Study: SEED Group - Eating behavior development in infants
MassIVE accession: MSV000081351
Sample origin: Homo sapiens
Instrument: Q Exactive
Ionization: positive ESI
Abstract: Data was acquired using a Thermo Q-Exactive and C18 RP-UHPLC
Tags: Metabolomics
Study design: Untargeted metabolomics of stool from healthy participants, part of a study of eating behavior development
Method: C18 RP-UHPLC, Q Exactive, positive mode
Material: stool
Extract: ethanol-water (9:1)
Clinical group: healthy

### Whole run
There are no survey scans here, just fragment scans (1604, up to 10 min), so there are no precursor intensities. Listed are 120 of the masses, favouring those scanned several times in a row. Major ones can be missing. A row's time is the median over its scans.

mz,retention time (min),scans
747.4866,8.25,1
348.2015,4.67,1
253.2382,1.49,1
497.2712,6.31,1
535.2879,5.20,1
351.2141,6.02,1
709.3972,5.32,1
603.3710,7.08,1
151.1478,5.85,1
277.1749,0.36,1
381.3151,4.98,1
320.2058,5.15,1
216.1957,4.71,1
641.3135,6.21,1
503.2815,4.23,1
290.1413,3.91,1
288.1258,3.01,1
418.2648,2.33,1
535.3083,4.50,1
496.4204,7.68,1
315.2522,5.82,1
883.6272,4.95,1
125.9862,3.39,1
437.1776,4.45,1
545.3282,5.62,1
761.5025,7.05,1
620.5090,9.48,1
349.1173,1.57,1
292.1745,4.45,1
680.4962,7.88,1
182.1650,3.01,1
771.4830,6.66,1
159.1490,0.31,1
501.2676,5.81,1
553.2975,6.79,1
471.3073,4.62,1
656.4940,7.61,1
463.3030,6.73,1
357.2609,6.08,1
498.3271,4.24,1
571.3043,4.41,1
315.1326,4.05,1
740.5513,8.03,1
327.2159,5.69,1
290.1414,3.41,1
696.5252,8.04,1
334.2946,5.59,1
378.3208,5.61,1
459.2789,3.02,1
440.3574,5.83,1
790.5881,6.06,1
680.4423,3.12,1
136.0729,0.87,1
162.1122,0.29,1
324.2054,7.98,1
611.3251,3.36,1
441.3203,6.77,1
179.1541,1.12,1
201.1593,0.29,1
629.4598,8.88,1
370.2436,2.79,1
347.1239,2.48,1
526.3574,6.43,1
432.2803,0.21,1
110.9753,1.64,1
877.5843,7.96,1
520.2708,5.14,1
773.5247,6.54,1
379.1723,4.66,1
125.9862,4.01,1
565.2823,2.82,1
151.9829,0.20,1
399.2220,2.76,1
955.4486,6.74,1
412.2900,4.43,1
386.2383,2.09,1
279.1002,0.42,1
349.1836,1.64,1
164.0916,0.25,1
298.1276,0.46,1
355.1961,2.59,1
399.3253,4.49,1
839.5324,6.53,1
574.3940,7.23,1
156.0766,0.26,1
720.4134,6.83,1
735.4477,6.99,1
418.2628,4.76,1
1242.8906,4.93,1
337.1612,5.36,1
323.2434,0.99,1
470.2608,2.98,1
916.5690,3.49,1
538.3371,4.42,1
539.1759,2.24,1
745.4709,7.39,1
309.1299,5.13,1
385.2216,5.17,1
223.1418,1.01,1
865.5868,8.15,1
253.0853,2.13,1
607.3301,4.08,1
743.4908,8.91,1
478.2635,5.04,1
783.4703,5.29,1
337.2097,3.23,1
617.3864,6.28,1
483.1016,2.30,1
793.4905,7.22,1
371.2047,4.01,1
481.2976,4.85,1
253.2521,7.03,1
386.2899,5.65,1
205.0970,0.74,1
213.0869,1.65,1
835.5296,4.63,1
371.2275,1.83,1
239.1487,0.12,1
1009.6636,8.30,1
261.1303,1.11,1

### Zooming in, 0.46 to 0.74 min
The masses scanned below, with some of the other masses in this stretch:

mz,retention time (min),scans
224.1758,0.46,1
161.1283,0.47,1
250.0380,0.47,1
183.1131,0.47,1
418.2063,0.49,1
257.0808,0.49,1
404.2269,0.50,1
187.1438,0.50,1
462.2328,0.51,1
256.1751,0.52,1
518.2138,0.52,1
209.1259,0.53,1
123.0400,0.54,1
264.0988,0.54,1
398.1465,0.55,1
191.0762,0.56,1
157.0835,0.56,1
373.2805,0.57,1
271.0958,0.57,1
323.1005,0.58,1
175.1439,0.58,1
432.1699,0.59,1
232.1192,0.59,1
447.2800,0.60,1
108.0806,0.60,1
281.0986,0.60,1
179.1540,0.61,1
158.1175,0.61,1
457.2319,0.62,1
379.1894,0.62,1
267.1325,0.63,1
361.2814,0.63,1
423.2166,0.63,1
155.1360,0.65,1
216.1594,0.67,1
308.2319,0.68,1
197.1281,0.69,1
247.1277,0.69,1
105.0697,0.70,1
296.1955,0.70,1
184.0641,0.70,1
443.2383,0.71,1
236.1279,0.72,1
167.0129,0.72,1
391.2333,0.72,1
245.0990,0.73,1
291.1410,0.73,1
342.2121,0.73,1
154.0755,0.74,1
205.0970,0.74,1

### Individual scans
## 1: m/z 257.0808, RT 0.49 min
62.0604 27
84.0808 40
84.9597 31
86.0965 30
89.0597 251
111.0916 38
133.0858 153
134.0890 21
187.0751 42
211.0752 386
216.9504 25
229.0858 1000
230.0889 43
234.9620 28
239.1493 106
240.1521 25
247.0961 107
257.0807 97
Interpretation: Peaks explained: 229.0858 C14H13O3+, 211.0752 C14H11O2+. Composition C15H13O4+; not identified further. (p = 0.95)

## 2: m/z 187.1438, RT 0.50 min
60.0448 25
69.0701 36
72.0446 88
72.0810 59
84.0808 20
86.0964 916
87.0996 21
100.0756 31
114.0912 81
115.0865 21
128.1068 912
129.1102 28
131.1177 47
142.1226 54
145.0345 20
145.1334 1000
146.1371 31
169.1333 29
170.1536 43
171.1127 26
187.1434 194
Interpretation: Assigned product ions: 145.1334 C7H17N2O+, 128.1068 C7H14NO+, 86.0964 C5H12N+, 72.0446 C3H6NO+. C9H18N2O2, seen as [M+H]+. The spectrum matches N-(5-acetamidopentyl)acetamide, CC(=O)NCCCCCNC(C)=O (MSI level 2). (Carboxylic acids and derivatives)

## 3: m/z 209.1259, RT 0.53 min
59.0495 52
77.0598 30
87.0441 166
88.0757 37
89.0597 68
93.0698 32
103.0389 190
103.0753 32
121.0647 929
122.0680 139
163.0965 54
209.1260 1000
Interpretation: Elutes with scan 2, and together they fit one molecule, C9H18N2O2, as [M+H]+ there and [M+Na]+ here. [M+Na]+ of C9H18N2O2: N-(5-acetamidopentyl)acetamide, CC(=O)NCCCCCNC(C)=O. (p = 0.93) Likely class: Carboxylic acids and derivatives. Another ion of the same compound would help confirm this.

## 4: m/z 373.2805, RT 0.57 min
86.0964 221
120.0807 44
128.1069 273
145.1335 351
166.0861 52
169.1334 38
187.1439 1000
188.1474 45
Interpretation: Elutes with scan 2, and the two masses fit one molecule, C9H18N2O2, as [M+H]+ there and [2M+H]+ here. The ion is then C18H37N4O4+.

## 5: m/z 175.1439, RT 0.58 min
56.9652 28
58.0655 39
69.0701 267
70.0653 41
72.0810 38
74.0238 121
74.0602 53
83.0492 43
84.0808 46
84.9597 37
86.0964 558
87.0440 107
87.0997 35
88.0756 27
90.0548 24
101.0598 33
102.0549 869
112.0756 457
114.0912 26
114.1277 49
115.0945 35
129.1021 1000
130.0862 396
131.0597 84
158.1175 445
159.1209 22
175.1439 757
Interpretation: Fragments: 158.1175 C8H16NO2+, 130.0862 C6H12NO2+, 129.1021 C6H13N2O+, 112.0756 C6H10NO+, 102.0549 C4H8NO2+, 86.0964 C5H12N+. Composition C8H19N2O2+; not identified further. (p = 1.00)

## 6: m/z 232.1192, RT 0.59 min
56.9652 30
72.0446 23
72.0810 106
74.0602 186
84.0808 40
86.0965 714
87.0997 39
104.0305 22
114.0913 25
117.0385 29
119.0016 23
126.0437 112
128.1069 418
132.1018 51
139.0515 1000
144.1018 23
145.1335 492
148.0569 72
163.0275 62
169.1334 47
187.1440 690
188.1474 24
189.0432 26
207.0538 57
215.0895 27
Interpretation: Small ions: 145.1335 C7H17N2O+, 128.1069 C7H14NO+, 86.0965 C5H12N+, 74.0602 C3H8NO+, 72.0810 C4H10N+. Formula: undetermined. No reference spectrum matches.

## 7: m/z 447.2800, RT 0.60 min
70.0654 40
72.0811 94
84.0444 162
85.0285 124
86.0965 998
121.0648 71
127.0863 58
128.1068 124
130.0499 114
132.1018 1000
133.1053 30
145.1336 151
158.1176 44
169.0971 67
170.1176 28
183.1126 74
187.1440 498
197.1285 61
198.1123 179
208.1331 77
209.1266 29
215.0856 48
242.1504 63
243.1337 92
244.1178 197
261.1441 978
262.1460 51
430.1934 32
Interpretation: Small ions: 145.1336 C7H17N2O+, 132.1018 C6H14NO2+, 86.0965 C5H12N+, 85.0285 C4H5O2+, 84.0444 C4H6NO+. Formula candidates: C20H39N4O7+, score 0.10. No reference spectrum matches.

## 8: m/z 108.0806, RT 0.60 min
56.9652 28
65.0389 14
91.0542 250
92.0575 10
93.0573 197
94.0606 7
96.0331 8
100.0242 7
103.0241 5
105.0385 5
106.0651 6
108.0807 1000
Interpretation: Assigned product ions: 91.0542 C7H7+, 65.0389 C5H5+. Likely formula C7H9N ([M+H]+, ion C7H10N+). (p = 0.99). Likely class: Benzene and substituted derivatives.
Candidates for C7H9N [M+H]+, with the chance of each: 4-Methylaniline, Cc1ccc(N)cc1: 0.19; o-Toluidine, Cc1ccccc1N: 0.15; not listed: 0.66

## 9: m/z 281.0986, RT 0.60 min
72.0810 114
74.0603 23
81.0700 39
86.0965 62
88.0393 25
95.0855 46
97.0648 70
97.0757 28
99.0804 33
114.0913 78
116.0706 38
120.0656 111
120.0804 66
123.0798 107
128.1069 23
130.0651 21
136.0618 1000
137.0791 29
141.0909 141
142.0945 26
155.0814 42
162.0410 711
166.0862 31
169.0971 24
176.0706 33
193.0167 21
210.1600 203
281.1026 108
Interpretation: Fragments: 162.0410 C6H4N5O+, 155.0814 C7H11N2O2+, 136.0618 C5H6N5+, 120.0656 C4H10NO3+, 97.0648 C6H9O+, 72.0810 C4H10N+. Likely formula C10H12N6O4 ([M+H]+, ion C10H13N6O4+). (p = 0.92).
Candidates for C10H12N6O4 [M+H]+, with the chance of each: 3-hydroxy-2-(7H-purin-6-ylcarbamoylamino)butanoic acid, CC(O)C(NC(=O)Nc1ncnc2nc[nH]c12)C(=O)O: 0.51; not listed: 0.49

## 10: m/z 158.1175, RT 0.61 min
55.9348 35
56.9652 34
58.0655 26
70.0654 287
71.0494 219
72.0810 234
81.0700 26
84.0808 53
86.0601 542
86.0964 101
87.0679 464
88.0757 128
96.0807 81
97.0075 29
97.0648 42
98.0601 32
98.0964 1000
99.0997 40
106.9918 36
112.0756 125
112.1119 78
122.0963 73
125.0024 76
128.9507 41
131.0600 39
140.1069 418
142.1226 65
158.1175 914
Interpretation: Composition C8H16NO2+; not identified further. (p = 0.99)

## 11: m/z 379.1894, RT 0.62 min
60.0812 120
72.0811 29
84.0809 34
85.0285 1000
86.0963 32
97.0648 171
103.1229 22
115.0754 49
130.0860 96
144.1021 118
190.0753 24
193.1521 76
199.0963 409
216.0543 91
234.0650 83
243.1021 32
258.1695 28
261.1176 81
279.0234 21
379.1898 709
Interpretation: Small ions: 144.1021 C7H14NO2+, 130.0860 C6H12NO2+, 97.0648 C6H9O+, 85.0285 C4H5O2+, 60.0812 C3H10N+. Formula candidates: C16H31N2O6S+, score 0.23. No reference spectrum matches.

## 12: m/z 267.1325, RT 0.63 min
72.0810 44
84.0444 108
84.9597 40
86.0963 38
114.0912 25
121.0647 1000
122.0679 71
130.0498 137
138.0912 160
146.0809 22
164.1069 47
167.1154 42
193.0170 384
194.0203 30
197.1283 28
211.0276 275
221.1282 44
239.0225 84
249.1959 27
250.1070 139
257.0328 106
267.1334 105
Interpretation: Mass differences fit NH3 to 250.1070, C5H7NO3 to 138.0912. Fragment formulas: 250.1070 C13H16NO4+, 138.0912 C8H12NO+, 130.0498 C5H8NO3+, 121.0647 C8H9O+. [M+H]+ of C13H18N2O4; best candidate, uncertain: gamma-glutamyltyramine, NC(CCC(=O)NCCc1ccc(O)cc1)C(=O)O. (p = 0.65). Likely class: Carboxylic acids and derivatives.
Candidates for C13H18N2O4 [M+H]+, with the chance of each: gamma-glutamyltyramine, NC(CCC(=O)NCCc1ccc(O)cc1)C(=O)O: 0.65; NC(=O)CCC(NCCc1ccc(O)cc1)C(=O)O: 0.03; not listed: 0.32

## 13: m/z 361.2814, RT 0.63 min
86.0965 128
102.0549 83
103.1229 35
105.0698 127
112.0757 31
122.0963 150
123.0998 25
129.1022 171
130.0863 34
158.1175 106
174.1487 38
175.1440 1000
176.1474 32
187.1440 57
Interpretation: Small ions: 158.1175 C8H16NO2+, 129.1022 C6H13N2O+, 122.0963 C8H12N+, 105.0698 C8H9+, 86.0965 C5H12N+. Formula: undetermined. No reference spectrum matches.

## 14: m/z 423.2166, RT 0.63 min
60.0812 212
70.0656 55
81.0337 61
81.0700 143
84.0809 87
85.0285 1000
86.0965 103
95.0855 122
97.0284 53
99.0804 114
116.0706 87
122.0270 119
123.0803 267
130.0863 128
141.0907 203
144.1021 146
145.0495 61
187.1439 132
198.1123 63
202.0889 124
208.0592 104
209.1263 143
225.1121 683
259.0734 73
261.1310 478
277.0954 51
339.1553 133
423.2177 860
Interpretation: Small ions: 144.1021 C7H14NO2+, 141.0907 C8H13O2+, 123.0803 C8H11O+, 85.0285 C4H5O2+, 60.0812 C3H10N+. Formula: undetermined. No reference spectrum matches.

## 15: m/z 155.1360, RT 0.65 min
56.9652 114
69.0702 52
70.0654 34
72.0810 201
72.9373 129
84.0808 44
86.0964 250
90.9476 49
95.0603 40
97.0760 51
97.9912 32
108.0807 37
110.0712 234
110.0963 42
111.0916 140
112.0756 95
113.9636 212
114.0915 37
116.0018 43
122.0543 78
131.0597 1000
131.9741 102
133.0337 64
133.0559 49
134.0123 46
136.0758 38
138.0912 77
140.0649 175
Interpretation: Formula: undetermined. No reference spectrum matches.

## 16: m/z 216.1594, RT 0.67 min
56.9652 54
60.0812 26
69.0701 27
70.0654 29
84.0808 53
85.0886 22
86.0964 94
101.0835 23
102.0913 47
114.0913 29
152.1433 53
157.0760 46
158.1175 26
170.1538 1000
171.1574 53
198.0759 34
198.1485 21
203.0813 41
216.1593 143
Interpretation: Fragment formulas: 170.1538 C10H20NO+, 152.1433 C10H18N+, 86.0964 C5H12N+, 84.0808 C5H10N+. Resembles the [M+H]+ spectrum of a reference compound (CCC(C)C(NCC(C)O)C(=O)O, m/z 190.1438); the precursor differs by +C2H2. That gives C11H21NO3 ([M+H]+). Treat the relationship as a lead only.

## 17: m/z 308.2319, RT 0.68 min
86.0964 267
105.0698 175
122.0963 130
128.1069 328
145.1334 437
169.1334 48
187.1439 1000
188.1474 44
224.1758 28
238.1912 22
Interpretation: Small ions: 145.1334 C7H17N2O+, 128.1069 C7H14NO+, 122.0963 C8H12N+, 105.0698 C8H9+, 86.0964 C5H12N+. Formula candidates: C17H30N3O2+, score 0.43. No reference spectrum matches.

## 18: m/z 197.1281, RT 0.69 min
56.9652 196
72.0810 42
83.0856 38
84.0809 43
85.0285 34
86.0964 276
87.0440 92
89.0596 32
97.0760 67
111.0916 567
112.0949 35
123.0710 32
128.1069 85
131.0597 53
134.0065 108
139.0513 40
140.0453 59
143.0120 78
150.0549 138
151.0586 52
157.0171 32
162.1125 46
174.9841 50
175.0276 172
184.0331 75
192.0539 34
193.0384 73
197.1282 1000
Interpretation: Fragments: 111.0916 C6H11N2+, 86.0964 C5H12N+. Best ion formula, uncertain: C10H17N2O2+. (p = 0.86)

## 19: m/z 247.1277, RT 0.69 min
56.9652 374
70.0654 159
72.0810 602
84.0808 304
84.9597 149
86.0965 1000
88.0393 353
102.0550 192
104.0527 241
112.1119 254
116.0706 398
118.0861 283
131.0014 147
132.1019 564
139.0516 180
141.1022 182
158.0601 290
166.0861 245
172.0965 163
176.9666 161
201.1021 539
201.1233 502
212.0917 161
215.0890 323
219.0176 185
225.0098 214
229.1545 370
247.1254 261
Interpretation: Mass differences fit H2O + NH3 to 212.0917, CH2O2 to 201.1233, C2H5NO2 to 172.0965, C5H7NO3 to 118.0861. Best ion formula, uncertain: C10H19N2O5+. (p = 0.57) Likely class: Carboxylic acids and derivatives.

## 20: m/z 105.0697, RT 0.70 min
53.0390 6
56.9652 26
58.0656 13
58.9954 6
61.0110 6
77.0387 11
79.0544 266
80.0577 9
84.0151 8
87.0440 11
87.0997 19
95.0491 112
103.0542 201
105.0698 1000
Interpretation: Fragments: 79.0544 C6H7+, 77.0387 C6H5+. Composition C8H9+; not identified further.

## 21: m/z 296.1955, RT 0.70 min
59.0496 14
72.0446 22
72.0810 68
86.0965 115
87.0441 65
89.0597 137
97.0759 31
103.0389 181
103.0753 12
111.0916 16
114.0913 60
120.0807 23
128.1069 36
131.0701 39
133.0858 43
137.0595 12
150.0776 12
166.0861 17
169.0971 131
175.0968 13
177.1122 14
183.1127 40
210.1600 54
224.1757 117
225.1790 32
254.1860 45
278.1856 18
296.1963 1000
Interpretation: Mass differences fit H2O to 278.1856, C2H2O to 254.1860. Small ions: 169.0971 C8H13N2O2+, 103.0389 C4H7O3+, 89.0597 C4H9O2+, 86.0965 C5H12N+, 72.0810 C4H10N+. Formula candidates: C15H26N3O3+, score 0.70. Top candidate: [M+H]+ of C15H25N3O3. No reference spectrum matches.

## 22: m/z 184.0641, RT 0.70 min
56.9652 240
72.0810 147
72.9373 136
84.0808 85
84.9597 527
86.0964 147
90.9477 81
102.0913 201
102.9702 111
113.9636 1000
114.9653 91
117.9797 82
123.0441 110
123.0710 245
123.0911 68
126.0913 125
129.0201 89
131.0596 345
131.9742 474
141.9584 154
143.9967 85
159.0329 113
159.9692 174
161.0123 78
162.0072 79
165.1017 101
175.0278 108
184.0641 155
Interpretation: Small ions: 123.0911 C7H11N2+, 102.0913 C5H12NO+, 86.0964 C5H12N+, 72.0810 C4H10N+. Formula: undetermined. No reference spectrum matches.

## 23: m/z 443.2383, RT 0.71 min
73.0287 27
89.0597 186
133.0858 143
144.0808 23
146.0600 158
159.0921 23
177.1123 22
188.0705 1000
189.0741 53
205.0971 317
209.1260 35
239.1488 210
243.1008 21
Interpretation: Formula candidates: C21H35N2O8+, score 0.59. Assuming C21H35N2O8+: assigned ions: 239.1488 C10H23O6+, 205.0971 C11H13N2O2+, 188.0705 C11H10NO2+, 146.0600 C9H8NO+, 89.0597 C4H9O2+. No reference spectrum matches.

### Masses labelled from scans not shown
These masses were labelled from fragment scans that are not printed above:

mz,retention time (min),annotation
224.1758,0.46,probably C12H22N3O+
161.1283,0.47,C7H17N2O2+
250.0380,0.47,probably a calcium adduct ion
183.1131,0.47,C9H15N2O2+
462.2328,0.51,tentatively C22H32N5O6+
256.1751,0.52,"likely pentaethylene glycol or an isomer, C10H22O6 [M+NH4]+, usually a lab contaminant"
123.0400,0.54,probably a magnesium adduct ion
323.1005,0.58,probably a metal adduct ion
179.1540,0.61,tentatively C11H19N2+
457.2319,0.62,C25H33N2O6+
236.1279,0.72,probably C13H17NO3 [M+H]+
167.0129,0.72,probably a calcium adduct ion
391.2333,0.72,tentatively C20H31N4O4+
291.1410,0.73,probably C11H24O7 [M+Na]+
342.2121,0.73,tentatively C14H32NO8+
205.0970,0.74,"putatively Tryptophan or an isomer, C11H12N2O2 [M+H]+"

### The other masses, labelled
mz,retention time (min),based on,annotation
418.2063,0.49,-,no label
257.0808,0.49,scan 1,C15H13O4+
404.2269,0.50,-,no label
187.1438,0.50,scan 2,"putatively N-(5-acetamidopentyl)acetamide, C9H18N2O2 [M+H]+"
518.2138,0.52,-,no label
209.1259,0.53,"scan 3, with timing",probably [M+Na]+ of the molecule that gives 187.1438 (putatively N-(5-acetamidopentyl)acetamide)
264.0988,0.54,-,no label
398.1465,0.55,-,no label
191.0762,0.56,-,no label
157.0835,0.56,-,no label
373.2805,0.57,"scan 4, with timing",probably [2M+H]+ of the molecule that gives 187.1438 (putatively N-(5-acetamidopentyl)acetamide)
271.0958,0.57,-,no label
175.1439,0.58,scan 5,C8H19N2O2+
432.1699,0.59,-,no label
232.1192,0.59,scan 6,no label
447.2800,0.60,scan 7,no label
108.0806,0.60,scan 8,probably C7H9N [M+H]+
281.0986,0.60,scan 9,probably C10H12N6O4 [M+H]+
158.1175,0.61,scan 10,C8H16NO2+
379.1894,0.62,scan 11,no label
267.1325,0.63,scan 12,"tentatively gamma-glutamyltyramine, C13H18N2O4 [M+H]+"
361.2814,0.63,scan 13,no label
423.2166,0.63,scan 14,no label
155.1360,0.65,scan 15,no label
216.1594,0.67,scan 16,probably C11H21NO3 [M+H]+
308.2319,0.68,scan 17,no label
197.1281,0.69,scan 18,tentatively C10H17N2O2+
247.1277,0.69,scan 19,tentatively C10H19N2O5+
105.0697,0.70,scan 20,probably C8H9+
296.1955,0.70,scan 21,no label
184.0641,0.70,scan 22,no label
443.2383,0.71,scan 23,no label
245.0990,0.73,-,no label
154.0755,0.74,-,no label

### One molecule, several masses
- At 0.50 min, 3 masses probably come from one molecule, putatively N-(5-acetamidopentyl)acetamide (C9H18N2O2): 187.1438 [M+H]+, 209.1259 [M+Na]+ and 373.2805 [2M+H]+.